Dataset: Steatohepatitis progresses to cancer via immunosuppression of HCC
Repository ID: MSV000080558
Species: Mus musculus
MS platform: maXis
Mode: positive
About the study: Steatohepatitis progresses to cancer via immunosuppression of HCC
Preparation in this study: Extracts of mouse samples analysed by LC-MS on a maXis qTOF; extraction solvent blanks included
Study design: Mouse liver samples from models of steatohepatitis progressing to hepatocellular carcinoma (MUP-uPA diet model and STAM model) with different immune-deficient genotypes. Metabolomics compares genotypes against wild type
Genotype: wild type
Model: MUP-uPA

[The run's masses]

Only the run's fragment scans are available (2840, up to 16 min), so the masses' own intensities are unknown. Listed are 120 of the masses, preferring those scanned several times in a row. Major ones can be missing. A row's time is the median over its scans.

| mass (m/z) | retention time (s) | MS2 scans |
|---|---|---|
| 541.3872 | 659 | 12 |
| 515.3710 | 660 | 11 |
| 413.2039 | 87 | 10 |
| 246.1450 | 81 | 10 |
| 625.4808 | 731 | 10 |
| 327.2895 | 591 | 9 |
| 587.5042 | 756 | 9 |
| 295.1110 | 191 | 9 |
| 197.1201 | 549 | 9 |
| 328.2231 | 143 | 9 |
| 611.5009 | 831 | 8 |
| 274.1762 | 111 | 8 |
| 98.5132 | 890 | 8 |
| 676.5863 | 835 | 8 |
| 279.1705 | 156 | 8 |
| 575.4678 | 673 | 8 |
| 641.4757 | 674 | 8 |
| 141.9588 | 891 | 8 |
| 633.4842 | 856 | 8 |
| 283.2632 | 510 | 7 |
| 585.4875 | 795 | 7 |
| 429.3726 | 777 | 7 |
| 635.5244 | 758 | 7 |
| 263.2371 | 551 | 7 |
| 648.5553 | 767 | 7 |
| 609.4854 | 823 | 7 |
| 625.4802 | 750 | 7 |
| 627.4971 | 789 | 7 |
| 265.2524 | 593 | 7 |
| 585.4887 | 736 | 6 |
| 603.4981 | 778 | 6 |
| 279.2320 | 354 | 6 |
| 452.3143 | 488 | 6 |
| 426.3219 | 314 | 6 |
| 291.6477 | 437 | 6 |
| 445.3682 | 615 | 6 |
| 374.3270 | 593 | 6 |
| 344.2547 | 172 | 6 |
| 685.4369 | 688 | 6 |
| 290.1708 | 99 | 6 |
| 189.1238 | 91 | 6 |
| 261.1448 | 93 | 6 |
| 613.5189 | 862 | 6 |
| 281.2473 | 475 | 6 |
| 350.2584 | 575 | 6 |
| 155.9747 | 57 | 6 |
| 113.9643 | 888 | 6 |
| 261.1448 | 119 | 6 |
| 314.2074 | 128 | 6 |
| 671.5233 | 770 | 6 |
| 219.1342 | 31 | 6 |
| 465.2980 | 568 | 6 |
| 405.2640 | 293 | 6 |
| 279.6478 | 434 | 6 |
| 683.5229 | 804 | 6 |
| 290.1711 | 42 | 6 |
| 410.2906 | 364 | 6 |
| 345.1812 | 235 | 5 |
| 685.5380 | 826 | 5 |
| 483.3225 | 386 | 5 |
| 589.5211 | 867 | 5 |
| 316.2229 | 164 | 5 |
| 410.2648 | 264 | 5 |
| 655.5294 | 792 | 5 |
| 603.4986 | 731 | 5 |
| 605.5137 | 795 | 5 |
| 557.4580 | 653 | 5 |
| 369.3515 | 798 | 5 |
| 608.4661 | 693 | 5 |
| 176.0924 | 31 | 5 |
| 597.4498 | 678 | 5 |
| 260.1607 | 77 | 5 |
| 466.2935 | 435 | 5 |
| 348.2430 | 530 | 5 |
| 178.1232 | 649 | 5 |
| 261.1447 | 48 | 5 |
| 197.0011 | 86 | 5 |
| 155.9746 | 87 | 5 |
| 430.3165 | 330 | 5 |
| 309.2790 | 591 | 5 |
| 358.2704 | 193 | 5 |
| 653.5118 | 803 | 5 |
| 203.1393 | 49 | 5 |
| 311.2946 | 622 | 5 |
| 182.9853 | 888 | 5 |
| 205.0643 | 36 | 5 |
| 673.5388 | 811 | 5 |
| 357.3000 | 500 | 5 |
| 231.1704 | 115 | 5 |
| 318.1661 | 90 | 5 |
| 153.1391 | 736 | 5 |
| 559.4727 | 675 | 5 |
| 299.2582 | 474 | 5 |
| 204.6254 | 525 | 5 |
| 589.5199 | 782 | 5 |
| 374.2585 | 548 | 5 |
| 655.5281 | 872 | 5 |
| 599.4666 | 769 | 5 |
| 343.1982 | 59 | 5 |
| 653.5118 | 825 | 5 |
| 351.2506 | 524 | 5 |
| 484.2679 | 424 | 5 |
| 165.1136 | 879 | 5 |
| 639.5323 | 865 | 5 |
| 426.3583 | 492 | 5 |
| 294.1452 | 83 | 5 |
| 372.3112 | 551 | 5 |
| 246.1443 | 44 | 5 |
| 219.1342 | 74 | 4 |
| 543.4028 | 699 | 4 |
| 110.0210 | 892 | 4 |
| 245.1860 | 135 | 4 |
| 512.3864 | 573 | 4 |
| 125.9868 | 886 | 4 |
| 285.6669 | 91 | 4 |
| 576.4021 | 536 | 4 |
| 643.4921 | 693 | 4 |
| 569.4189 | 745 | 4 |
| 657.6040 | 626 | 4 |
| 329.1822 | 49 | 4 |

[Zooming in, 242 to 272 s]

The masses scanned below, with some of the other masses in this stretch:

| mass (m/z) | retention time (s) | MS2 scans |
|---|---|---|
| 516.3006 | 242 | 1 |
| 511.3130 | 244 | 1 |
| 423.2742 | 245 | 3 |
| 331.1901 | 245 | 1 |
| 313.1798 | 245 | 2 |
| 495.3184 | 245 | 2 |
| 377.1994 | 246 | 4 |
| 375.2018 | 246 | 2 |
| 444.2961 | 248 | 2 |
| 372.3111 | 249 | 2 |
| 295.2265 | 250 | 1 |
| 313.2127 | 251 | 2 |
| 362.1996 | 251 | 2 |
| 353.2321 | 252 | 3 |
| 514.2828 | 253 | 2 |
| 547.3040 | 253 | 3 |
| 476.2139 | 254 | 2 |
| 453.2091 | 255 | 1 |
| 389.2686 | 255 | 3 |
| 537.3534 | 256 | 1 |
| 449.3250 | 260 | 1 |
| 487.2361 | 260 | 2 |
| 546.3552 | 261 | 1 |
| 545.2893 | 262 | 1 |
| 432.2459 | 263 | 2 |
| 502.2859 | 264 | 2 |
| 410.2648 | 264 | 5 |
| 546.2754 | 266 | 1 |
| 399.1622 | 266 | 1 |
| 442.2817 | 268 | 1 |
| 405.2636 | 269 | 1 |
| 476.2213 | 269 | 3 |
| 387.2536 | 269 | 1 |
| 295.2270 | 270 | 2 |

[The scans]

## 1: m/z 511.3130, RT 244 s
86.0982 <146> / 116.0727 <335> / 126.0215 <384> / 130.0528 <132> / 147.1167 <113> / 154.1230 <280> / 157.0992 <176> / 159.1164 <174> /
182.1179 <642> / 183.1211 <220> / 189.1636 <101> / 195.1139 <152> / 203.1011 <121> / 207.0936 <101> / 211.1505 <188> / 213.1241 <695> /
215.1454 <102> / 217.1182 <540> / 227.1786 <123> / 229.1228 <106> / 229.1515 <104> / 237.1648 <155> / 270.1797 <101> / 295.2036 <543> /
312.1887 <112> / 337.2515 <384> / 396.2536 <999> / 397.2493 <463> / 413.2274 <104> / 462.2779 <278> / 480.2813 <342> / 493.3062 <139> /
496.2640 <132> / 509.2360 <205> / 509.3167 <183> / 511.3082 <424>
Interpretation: Likely formula C25H42N4O7 ([M+H]+, ion C25H43N4O7+). A better scan would help confirm this. (p = 0.87).
Assigned peaks:
- 130.0528: C8H6N2+•
- 147.1167: C11H15+
- 154.1230: C9H16NO+
- 159.1164: C12H15+
- 182.1179: C10H16NO2+
- 189.1636: C14H21+
- 195.1139: C10H15N2O2+
- 213.1241: C10H17N2O3+
- 217.1182: C9H17N2O4+
- 229.1228: C15H17O2+
- 237.1648: C18H21+
- 295.2036: C16H27N2O3+
- 337.2515: C19H33N2O3+
- 397.2493: C24H33N2O3+
- 413.2274: C20H33N2O7+ (C5H10N2 lost)
- 493.3062: C25H41N4O6+ (H2O lost)
- 511.3082: C25H43N4O7+ (precursor)

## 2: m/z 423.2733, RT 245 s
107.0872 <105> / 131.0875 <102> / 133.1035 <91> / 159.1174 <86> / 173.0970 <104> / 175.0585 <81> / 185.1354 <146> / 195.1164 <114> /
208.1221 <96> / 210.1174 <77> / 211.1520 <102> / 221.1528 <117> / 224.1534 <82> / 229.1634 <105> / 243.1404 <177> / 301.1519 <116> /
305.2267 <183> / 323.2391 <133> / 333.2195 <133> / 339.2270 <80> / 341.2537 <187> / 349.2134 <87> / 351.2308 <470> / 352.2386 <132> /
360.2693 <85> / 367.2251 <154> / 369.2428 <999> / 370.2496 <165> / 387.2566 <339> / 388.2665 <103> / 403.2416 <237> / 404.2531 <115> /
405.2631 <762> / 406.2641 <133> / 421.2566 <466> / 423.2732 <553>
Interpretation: Composition C24H39O6+; not identified further. A better scan would help confirm this.

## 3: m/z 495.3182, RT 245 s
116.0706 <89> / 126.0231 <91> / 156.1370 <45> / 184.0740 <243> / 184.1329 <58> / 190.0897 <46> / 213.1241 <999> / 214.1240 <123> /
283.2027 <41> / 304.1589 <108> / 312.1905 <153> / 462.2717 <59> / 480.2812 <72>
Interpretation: Ion formula probably C25H43N4O6+. (p = 0.67).
Assigned peaks:
- 116.0706: C5H10NO2+
- 184.1329: C10H18NO2+
- 213.1241: C10H17N2O3+
- 214.1240: C14H16NO+
- 283.2027: C15H27N2O3+

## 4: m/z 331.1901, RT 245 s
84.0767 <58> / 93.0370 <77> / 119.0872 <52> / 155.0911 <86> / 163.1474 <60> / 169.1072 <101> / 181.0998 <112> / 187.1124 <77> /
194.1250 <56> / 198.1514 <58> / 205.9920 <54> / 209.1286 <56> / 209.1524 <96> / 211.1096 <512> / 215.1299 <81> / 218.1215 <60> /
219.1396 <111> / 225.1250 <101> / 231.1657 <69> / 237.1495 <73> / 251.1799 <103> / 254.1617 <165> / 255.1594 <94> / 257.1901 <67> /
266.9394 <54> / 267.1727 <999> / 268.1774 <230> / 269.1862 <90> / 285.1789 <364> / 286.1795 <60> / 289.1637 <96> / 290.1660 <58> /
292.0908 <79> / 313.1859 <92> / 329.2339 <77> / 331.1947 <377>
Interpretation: Ion formula probably C20H27O4+.

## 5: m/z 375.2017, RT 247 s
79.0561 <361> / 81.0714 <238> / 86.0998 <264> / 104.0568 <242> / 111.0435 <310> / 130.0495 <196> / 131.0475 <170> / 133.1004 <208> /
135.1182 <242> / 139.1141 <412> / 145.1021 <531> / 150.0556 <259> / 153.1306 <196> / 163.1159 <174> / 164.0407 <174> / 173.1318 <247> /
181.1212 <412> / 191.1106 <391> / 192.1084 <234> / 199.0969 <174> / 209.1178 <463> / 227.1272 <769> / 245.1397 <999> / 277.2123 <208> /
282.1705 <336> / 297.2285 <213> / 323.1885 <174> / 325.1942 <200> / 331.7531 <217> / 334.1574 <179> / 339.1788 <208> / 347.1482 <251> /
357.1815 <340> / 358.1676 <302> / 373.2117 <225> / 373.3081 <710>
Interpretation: Ion formula probably C18H31O8+. Some main peaks are unassigned, so the spectrum may be mixed.

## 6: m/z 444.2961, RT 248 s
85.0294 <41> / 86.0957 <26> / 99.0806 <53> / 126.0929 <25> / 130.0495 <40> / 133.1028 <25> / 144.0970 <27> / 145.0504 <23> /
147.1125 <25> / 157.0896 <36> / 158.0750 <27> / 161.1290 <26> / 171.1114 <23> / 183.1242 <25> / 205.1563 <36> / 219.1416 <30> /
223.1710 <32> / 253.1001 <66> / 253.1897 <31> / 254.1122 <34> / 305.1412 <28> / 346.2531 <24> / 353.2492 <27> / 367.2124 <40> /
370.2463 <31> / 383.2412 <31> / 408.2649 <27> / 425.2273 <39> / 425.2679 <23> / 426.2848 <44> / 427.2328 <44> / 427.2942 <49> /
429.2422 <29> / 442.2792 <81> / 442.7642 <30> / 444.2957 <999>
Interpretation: Ion formula probably C23H42NO7+.

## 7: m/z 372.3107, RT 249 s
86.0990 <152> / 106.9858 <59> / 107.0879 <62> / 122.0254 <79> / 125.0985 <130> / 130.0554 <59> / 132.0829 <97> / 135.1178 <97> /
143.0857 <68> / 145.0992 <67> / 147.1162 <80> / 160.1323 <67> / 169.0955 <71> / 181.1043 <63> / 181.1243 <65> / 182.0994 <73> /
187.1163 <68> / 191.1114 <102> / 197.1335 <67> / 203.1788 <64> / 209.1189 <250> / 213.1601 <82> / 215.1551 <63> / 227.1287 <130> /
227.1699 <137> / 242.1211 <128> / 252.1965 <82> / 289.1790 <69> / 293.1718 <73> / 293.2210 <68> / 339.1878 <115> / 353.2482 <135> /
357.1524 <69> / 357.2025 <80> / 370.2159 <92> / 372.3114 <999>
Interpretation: Fragments with one fitting formula: 143.0857 C11H11+, 135.1178 C10H15+.

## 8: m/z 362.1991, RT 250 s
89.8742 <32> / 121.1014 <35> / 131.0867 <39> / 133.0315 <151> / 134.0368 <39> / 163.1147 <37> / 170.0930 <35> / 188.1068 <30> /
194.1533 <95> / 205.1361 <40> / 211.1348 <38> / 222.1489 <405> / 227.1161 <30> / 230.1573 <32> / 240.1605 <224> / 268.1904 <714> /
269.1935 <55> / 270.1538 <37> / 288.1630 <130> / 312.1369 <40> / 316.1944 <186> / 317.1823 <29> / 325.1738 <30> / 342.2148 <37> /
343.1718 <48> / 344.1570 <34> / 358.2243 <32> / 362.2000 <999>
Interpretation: Losses from the precursor: CH2O2 to 316.1944. Fragments with one fitting formula: 131.0867 C10H11+. Tentative formulas, best first: C17H32NO5S+, score 0.34.

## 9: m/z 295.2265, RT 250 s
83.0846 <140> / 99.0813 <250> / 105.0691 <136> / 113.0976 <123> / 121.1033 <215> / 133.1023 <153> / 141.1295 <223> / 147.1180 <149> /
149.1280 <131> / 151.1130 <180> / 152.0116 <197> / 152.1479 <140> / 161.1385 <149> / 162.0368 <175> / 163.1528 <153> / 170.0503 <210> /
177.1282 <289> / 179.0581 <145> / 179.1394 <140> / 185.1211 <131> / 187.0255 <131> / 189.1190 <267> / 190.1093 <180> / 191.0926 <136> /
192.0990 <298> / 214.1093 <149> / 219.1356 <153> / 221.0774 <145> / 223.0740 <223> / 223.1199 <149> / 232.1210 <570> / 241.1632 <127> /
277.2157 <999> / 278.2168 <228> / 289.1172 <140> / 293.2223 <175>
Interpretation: Composition C18H31O3+; not identified further. Some main peaks are unassigned, so the spectrum may be mixed.

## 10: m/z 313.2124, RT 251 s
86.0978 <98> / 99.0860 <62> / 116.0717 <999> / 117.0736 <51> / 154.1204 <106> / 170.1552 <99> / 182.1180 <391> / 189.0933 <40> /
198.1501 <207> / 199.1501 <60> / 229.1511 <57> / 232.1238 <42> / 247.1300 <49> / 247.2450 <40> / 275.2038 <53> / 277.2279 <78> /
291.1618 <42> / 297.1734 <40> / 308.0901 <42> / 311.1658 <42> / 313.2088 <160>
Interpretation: Likely formula C16H28N2O4 ([M+H]+, ion C16H29N2O4+). (p = 0.83).
Assigned peaks:
- 116.0717: C5H10NO2+
- 170.1552: C10H20NO+
- 182.1180: C10H16NO2+
- 198.1501: C11H20NO2+
Possible structures for C16H28N2O4 [M+H]+ (probability):
- CCC(C)C(=O)NC(C(=O)N1CCCC1C(=O)O)C(C)CC (in silico), p=0.09
- CCC(C)C(=O)NC(CC(C)C)C(=O)N1CCCC1C(=O)O (in silico), p=0.04
- other, p=0.87

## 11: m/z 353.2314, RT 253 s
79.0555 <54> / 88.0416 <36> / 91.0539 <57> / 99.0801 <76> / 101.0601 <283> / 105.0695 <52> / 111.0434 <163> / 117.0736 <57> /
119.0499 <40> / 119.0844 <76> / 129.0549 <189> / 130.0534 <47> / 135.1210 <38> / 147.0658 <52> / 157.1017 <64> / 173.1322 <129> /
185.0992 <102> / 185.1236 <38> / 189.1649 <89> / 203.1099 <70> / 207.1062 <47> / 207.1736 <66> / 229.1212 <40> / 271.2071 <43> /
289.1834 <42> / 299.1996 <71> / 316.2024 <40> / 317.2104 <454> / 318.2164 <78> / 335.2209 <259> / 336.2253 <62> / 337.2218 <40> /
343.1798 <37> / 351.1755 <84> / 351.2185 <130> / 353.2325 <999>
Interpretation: Composition C20H33O5+; not identified further. A better scan would help confirm this.

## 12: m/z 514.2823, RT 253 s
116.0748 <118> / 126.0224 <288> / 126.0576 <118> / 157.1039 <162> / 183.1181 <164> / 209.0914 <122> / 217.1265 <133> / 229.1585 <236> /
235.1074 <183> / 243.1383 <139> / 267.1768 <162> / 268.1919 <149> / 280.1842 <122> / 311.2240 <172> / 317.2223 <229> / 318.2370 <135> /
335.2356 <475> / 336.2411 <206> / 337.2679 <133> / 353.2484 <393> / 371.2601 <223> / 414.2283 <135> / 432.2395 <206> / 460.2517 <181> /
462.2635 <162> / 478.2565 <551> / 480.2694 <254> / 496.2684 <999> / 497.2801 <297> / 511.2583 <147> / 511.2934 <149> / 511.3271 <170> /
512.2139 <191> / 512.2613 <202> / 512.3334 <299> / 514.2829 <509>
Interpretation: Ion formula probably C26H44NO7S+.

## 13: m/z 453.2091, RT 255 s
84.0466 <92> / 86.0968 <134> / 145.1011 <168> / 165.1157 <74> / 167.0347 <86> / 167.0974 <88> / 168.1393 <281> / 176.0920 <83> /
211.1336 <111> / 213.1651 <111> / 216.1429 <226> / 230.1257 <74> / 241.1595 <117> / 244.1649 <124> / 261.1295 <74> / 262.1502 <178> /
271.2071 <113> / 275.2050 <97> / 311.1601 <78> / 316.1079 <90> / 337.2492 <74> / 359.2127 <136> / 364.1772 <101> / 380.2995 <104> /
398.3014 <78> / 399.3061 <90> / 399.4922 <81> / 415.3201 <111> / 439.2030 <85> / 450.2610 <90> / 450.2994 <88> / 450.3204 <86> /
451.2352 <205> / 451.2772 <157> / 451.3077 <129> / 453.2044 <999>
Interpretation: Fragments with one fitting formula: 168.1393 C10H18NO+, 145.1011 C11H13+, 86.0968 C5H12N+. Possible markers: 86.0968 (leucine or isoleucine immonium).

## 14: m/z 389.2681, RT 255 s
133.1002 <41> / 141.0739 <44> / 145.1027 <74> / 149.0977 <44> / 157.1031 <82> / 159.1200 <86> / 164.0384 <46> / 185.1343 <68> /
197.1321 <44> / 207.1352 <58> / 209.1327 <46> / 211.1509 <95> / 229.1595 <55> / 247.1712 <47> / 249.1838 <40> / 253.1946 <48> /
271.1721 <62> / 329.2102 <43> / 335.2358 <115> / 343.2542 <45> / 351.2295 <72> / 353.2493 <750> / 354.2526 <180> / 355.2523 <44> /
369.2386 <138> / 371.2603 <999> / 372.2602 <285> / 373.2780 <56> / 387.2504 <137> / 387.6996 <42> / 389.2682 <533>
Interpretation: Composition C24H37O4+; not identified further. A better scan would help confirm this. (p = 0.98).
Assigned peaks:
- 197.1321: C15H17+
- 209.1327: C16H17+
- 229.1595: C16H21O+
- 247.1712: C16H23O2+
- 253.1946: C19H25+
- 353.2493: C24H33O2+ (2 H2O lost)
- 371.2603: C24H35O3+ (H2O lost)
- 389.2682: C24H37O4+ (precursor)
Possible structures (probability):
- 3,12-Diketocholanic acid, CC(CCC(=O)O)C1CCC2C3CCC4CC(=O)CCC4(C)C3CC(=O)C12C as [M+H]+, p=0.18
- CC(CCC(=O)O)C1CCC2C3C(O)C(O)C4CC(O)CCC4(C)C3CC(O)C12C as [M+H-2H2O]+, p=0.04
- 3beta,7alpha,12alpha-Trihydroxychol-5-en-24-oic Acid, CC(CCC(=O)O)C1CCC2C3C(O)C=C4CC(O)CCC4(C)C3CC(O)C12C as [M+H-H2O]+, p=0.03
- other, p=0.75

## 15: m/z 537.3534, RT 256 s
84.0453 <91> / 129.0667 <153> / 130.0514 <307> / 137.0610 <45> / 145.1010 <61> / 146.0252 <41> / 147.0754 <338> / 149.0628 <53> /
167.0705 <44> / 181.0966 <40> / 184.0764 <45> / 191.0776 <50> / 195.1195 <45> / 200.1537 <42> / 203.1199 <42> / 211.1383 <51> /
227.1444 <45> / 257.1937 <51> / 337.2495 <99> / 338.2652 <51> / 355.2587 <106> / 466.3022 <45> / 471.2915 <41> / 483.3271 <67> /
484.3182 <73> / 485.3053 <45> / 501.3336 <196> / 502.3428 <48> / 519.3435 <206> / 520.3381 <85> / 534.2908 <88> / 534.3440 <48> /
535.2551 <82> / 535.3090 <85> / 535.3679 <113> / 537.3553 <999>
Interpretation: Likely formula C29H48N2O7 ([M+H]+, ion C29H49N2O7+).

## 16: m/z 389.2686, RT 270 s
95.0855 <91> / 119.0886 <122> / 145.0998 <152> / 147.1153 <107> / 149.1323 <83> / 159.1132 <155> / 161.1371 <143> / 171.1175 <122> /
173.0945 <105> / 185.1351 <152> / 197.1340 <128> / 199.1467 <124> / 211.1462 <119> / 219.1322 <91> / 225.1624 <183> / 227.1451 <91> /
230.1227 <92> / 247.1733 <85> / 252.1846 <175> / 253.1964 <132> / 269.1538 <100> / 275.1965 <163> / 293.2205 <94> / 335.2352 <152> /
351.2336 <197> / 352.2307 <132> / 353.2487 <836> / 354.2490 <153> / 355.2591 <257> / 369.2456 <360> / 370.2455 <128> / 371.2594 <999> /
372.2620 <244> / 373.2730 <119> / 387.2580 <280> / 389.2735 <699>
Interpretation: Losses from the precursor: H2O to 371.2594, 2 H2O to 353.2487. Fragments with one fitting formula: 171.1175 C13H15+, 149.1323 C11H17+, 95.0855 C7H11+. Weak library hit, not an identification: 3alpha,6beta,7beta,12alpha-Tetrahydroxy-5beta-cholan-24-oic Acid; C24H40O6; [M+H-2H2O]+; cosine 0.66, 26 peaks.

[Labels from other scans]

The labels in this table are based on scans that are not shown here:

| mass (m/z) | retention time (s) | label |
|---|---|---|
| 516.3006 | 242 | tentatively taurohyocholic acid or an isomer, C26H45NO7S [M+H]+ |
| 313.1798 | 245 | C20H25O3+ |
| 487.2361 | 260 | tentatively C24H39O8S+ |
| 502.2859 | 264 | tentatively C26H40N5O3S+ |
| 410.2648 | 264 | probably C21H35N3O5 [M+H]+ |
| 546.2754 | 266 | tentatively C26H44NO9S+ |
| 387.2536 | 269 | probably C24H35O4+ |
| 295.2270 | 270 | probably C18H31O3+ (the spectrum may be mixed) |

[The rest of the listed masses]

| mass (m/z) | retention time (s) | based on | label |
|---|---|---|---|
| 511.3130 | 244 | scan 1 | probably C25H42N4O7 [M+H]+ |
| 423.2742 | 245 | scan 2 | probably C24H39O6+ |
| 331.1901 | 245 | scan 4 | tentatively C20H27O4+ |
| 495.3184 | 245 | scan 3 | tentatively C25H43N4O6+ |
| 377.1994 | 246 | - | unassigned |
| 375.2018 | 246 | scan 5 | tentatively C18H31O8+ (the spectrum may be mixed) |
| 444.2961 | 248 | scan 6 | tentatively C23H42NO7+ |
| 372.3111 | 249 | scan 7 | unassigned |
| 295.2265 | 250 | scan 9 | probably C18H31O3+ (the spectrum may be mixed) |
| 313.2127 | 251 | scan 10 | probably C16H28N2O4 [M+H]+ |
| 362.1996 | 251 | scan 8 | unassigned |
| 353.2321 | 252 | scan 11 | probably C20H33O5+ |
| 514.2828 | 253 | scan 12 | tentatively C26H44NO7S+ |
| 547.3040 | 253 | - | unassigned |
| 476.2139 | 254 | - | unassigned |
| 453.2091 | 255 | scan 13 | unassigned |
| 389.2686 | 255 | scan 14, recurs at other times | probably C24H37O4+ (perhaps background, or a peak's tail) |
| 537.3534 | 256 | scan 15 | probably C29H48N2O7 [M+H]+ |
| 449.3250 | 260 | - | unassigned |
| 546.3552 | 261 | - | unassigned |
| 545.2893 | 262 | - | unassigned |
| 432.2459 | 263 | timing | probably [M+Na]+ of the molecule that gives 410.2648 (C21H35N3O5) |
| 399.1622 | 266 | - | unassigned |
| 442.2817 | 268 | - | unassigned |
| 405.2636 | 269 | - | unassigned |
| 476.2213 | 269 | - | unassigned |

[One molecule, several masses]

- At 264 s, 2 masses probably come from one molecule, C21H35N3O5: 410.2648 [M+H]+ and 432.2459 [M+Na]+.